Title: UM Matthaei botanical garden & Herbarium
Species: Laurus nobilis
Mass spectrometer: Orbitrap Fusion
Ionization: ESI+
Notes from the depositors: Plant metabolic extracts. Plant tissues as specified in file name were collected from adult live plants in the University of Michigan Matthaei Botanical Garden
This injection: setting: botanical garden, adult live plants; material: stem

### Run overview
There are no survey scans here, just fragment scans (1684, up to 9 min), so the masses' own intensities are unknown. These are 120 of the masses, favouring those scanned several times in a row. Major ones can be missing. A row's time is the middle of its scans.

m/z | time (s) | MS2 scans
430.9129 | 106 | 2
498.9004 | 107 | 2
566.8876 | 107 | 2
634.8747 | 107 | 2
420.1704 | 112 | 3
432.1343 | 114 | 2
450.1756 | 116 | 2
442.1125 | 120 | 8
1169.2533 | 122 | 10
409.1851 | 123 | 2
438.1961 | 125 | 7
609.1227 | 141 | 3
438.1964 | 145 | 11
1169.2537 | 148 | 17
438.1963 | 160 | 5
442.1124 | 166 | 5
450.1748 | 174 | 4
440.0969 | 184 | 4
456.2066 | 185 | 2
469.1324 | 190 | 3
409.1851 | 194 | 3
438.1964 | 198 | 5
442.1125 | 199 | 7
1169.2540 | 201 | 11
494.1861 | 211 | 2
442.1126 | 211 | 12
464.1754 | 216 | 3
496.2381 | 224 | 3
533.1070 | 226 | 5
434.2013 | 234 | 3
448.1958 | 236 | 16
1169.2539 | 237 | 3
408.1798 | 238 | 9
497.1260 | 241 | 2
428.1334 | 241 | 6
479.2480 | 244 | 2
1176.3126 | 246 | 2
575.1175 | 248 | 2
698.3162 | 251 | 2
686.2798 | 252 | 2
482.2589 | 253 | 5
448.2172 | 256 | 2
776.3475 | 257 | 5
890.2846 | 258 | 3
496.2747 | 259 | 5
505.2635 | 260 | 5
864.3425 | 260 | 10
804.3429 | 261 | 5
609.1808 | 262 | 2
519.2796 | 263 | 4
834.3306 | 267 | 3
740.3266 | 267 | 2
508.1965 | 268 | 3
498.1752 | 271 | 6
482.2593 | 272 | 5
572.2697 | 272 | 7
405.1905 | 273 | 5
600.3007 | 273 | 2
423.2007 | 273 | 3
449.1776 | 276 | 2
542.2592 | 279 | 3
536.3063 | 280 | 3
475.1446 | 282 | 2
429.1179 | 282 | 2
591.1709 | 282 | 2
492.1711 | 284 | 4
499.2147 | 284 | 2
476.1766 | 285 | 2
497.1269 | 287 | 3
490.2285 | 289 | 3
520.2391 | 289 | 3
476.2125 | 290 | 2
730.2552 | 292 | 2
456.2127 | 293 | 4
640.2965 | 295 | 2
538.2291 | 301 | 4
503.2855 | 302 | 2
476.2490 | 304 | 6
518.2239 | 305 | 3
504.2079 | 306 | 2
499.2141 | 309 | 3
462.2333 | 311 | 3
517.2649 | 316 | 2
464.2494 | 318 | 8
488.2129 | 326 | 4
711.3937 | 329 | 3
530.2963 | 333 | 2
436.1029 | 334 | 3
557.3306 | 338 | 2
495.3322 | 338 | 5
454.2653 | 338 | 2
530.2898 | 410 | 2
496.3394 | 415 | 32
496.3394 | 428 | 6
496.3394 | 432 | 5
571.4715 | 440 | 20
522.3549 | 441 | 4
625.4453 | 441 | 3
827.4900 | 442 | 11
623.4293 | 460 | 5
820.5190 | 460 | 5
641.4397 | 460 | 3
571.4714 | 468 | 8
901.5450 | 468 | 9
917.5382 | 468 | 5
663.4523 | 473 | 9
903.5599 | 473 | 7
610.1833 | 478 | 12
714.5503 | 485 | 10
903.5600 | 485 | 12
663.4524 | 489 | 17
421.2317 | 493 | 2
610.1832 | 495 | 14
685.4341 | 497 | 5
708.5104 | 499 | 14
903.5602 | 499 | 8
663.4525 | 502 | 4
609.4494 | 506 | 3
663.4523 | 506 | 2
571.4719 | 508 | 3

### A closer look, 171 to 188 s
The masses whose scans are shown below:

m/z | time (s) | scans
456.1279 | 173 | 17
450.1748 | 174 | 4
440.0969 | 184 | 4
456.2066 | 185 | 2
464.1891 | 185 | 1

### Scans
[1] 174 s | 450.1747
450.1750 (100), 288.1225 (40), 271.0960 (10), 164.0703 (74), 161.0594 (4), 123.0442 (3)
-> Ion C22H28NO9+, likely [M+H]+ of C22H27NO9; structure open. Confidence 0.99. Class: Isoquinolines and derivatives.
Peak assignments:
- 161.0594: C10H9O2+
- 164.0703: C9H10NO2+
- 271.0960: C16H15O4+
- 288.1225: C16H18NO4+
- 450.1750: C22H28NO9+ (precursor)
Candidates for C22H27NO9 [M+H]+, with the chance of each:
- 0.13 OCC1OC(Oc2cc(CC3NCCc4cc(O)c(O)cc43)ccc2O)C(O)C(O)C1O (in silico)
- 0.04 OCC1OC(Oc2ccc(CC3NCCc4cc(O)c(O)cc43)cc2O)C(O)C(O)C1O (in silico)
- 0.83 something else

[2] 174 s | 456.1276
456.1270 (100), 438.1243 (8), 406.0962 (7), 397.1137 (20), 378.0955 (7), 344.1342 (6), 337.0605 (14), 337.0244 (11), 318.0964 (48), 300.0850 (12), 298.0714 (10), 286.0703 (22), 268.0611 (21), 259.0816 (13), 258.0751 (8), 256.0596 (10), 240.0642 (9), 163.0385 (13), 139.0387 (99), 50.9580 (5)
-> Ion formula probably C23H22NO9+. Confidence 0.66.
Peak assignments:
- 139.0387: C7H7O3+
- 163.0385: C9H7O3+
- 240.0642: C14H10NO3+
- 256.0596: C14H10NO4+
- 258.0751: C14H12NO4+
- 259.0816: C11H15O7+
- 268.0611: C15H10NO4+
- 286.0703: C15H12NO5+
- 298.0714: C16H12NO5+
- 300.0850: C16H14NO5+
- 318.0964: C16H16NO6+
- 378.0955: C21H16NO6+ loss of C2H6O3
- 397.1137: C21H19NO7+•
- 456.1270: C23H22NO9+ (precursor)

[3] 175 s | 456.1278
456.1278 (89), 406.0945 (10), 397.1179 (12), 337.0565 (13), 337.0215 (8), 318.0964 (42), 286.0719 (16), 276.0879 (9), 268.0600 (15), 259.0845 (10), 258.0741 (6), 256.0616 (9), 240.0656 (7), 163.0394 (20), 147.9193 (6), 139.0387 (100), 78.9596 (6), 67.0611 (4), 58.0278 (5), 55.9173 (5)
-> Ion formula probably C23H22NO9+. Confidence 0.66.
Peak assignments:
- 58.0278: C2H4NO+
- 139.0387: C7H7O3+
- 163.0394: C9H7O3+
- 240.0656: C14H10NO3+
- 256.0616: C14H10NO4+
- 268.0600: C15H10NO4+
- 276.0879: C14H14NO5+
- 286.0719: C15H12NO5+
- 318.0964: C16H16NO6+
- 337.0565: C15H13O9+
- 397.1179: C21H19NO7+•
- 406.0945: C22H16NO7+
- 456.1278: C23H22NO9+ (precursor)

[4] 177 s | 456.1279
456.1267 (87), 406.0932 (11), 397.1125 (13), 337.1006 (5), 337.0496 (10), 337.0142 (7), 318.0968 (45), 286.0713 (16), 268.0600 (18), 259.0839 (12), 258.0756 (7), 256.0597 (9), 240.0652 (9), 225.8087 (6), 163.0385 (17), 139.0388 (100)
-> Ion formula probably C23H22NO9+. Confidence 0.66.
Peak assignments:
- 139.0388: C7H7O3+
- 163.0385: C9H7O3+
- 240.0652: C14H10NO3+
- 256.0597: C14H10NO4+
- 258.0756: C14H12NO4+
- 259.0839: C14H13NO4+•
- 268.0600: C15H10NO4+
- 286.0713: C15H12NO5+
- 318.0968: C16H16NO6+
- 406.0932: C22H16NO7+
- 456.1267: C23H22NO9+ (precursor)

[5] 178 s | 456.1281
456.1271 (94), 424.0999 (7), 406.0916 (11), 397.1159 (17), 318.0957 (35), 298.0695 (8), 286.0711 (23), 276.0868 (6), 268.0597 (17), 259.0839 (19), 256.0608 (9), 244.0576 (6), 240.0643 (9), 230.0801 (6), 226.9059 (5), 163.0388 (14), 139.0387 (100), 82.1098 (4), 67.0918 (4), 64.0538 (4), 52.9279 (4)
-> Ion formula probably C23H22NO9+. Confidence 0.66.
Peak assignments:
- 139.0387: C7H7O3+
- 163.0388: C9H7O3+
- 230.0801: C13H12NO3+
- 240.0643: C14H10NO3+
- 256.0608: C14H10NO4+
- 259.0839: C14H13NO4+•
- 268.0597: C15H10NO4+
- 276.0868: C14H14NO5+
- 286.0711: C15H12NO5+
- 298.0695: C16H12NO5+
- 318.0957: C16H16NO6+
- 397.1159: C21H19NO7+•
- 406.0916: C22H16NO7+
- 456.1271: C23H22NO9+ (precursor)

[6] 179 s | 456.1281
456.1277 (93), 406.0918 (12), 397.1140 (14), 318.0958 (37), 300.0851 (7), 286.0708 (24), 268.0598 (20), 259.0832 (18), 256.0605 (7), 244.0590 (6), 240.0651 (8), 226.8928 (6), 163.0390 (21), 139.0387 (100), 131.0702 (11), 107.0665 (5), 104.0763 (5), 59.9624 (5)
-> Ion formula probably C23H22NO9+. Confidence 0.66.
Peak assignments:
- 131.0702: C6H11O3+
- 139.0387: C7H7O3+
- 163.0390: C9H7O3+
- 240.0651: C14H10NO3+
- 244.0590: C13H10NO4+
- 256.0605: C14H10NO4+
- 259.0832: C14H13NO4+•
- 268.0598: C15H10NO4+
- 286.0708: C15H12NO5+
- 300.0851: C16H14NO5+
- 318.0958: C16H16NO6+
- 397.1140: C21H19NO7+•
- 406.0918: C22H16NO7+
- 456.1277: C23H22NO9+ (precursor)

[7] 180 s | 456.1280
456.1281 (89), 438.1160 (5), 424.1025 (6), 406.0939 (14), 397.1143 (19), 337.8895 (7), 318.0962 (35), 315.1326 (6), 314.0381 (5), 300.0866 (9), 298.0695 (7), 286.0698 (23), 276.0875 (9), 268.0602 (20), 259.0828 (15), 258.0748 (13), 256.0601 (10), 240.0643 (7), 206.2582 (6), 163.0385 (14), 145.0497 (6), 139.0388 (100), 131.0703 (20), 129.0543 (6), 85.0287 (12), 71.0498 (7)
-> Ion formula probably C23H22NO9+. Confidence 0.66.
Peak assignments:
- 71.0498: C4H7O+
- 85.0287: C4H5O2+
- 129.0543: C6H9O3+
- 131.0703: C6H11O3+
- 139.0388: C7H7O3+
- 145.0497: C6H9O4+
- 163.0385: C9H7O3+
- 240.0643: C14H10NO3+
- 256.0601: C14H10NO4+
- 258.0748: C14H12NO4+
- 259.0828: C11H15O7+
- 268.0602: C15H10NO4+
- 276.0875: C14H14NO5+
- 286.0698: C15H12NO5+
- 298.0695: C16H12NO5+
- 300.0866: C16H14NO5+
- 318.0962: C16H16NO6+
- 397.1143: C21H19NO7+•
- 406.0939: C22H16NO7+
- 424.1025: C22H18NO8+ loss of CH4O
- 438.1160: C23H20NO8+ loss of H2O
- 456.1281: C23H22NO9+ (precursor)

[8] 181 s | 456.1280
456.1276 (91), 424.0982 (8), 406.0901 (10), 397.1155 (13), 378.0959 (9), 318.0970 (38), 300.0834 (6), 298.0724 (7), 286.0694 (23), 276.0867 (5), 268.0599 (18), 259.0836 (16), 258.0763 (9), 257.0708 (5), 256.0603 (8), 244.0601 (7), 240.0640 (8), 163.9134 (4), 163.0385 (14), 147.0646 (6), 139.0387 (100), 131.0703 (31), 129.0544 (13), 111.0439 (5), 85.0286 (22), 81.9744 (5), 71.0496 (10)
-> Ranked ion formulas (unconfirmed): C23H22NO9+, score 0.43. Fragments with one fitting formula: 85.0286 C4H5O2+, 71.0496 C4H7O+.

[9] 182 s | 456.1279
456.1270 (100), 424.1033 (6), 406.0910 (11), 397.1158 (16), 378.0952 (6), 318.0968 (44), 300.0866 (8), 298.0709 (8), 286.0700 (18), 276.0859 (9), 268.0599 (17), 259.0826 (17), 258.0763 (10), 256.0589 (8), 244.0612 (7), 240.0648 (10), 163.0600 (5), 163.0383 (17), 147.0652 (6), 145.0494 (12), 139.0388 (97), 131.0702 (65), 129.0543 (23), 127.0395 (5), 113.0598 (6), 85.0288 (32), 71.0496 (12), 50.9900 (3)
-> Ranked ion formulas (unconfirmed): C23H22NO9+, score 0.35. Fragments with one fitting formula: 127.0395 C6H7O3+, 85.0288 C4H5O2+, 71.0496 C4H7O+.

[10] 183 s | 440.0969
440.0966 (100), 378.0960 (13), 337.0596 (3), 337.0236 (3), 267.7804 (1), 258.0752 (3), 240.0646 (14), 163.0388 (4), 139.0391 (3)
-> Ion formula probably C22H18NO9+. Confidence 0.82.
Peak assignments:
- 139.0391: C7H7O3+
- 163.0388: C9H7O3+
- 240.0646: C14H10NO3+
- 258.0752: C14H12NO4+
- 337.0596: C18H11NO6+•
- 378.0960: C21H16NO6+ loss of CH2O3
- 440.0966: C22H18NO9+ (precursor)

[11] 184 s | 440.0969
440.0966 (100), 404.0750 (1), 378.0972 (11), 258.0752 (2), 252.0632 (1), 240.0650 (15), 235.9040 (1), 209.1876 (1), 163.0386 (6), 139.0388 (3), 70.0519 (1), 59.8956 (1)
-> Ion formula probably C22H18NO9+. Confidence 0.82.
Peak assignments:
- 139.0388: C7H7O3+
- 163.0386: C9H7O3+
- 240.0650: C14H10NO3+
- 258.0752: C14H12NO4+
- 378.0972: C21H16NO6+ loss of CH2O3
- 404.0750: C22H14NO7+ loss of 2 H2O
- 440.0966: C22H18NO9+ (precursor)

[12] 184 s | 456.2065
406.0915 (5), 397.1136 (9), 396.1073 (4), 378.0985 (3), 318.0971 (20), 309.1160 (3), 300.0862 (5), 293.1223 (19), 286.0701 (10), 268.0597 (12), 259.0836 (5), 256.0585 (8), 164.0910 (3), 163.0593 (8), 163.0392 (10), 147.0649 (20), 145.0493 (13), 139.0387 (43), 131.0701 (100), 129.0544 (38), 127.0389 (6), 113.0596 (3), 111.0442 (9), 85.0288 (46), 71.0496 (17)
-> Ion C18H34NO12+, likely [M+NH4]+ of C18H30O12; structure open. Confidence 0.93.
Peak assignments:
- 71.0496: C4H7O+
- 85.0288: C4H5O2+
- 111.0442: C6H7O2+
- 127.0389: C6H7O3+
- 129.0544: C6H9O3+
- 131.0701: C6H11O3+
- 139.0387: C7H7O3+
- 145.0493: C6H9O4+
- 147.0649: C6H11O4+
- 163.0392: C9H7O3+
- 163.0593: C6H11O5+
- 293.1223: C12H21O8+

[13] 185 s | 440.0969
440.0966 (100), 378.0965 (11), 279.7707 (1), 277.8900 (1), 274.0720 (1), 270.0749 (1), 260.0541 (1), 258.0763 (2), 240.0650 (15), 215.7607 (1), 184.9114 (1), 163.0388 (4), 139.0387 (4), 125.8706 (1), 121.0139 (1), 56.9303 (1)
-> Ion formula probably C22H18NO9+. Confidence 0.82.
Peak assignments:
- 121.0139: C3H5O5+
- 139.0387: C7H7O3+
- 163.0388: C9H7O3+
- 240.0650: C14H10NO3+
- 258.0763: C14H12NO4+
- 260.0541: C13H10NO5+
- 270.0749: C15H12NO4+
- 274.0720: C14H12NO5+
- 378.0965: C21H16NO6+ loss of CH2O3
- 440.0966: C22H18NO9+ (precursor)

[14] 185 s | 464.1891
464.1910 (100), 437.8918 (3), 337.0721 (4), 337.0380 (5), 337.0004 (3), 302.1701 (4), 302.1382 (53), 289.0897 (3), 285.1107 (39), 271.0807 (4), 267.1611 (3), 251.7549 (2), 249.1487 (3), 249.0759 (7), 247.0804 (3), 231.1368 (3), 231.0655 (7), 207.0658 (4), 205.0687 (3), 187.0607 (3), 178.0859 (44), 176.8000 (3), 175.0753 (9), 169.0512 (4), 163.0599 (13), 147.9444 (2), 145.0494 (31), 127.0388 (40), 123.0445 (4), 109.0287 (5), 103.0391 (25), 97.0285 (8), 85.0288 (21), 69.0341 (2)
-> Ion formula probably C23H30NO9+. A better scan would help confirm this. Confidence 0.57.
Peak assignments:
- 69.0341: C4H5O+
- 85.0288: C4H5O2+
- 97.0285: C5H5O2+
- 103.0391: C4H7O3+
- 109.0287: C6H5O2+
- 123.0445: C7H7O2+
- 127.0388: C6H7O3+
- 145.0494: C6H9O4+
- 163.0599: C6H11O5+
- 175.0753: C11H11O2+
- 178.0859: C10H12NO2+
- 187.0607: C8H11O5+
- 207.0658: C11H11O4+
- 231.0655: C13H11O4+
- 231.1368: C15H19O2+
- 247.0804: C10H15O7+
- 249.0759: C13H13O5+
- 249.1487: C15H21O3+
- 271.0807: C12H15O7+
- 285.1107: C17H17O4+
- 302.1382: C17H20NO4+
- 464.1910: C23H30NO9+ (precursor)

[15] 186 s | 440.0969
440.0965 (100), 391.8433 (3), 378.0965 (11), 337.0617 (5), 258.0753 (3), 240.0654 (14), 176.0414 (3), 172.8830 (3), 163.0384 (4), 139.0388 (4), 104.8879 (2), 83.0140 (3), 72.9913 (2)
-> Ion formula probably C22H18NO9+. Confidence 0.82.
Peak assignments:
- 72.9913: C2HO3+
- 139.0388: C7H7O3+
- 163.0384: C9H7O3+
- 240.0654: C14H10NO3+
- 258.0753: C14H12NO4+
- 378.0965: C21H16NO6+ loss of CH2O3
- 440.0965: C22H18NO9+ (precursor)

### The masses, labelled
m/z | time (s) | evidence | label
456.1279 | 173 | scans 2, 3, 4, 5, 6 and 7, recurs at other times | tentatively C23H22NO9+ (perhaps background, or a peak's tail)
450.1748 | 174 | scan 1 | probably C22H27NO9 [M+H]+
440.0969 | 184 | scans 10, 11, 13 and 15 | tentatively C22H18NO9+
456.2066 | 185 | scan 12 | probably C18H30O12 [M+NH4]+
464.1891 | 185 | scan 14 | tentatively C23H30NO9+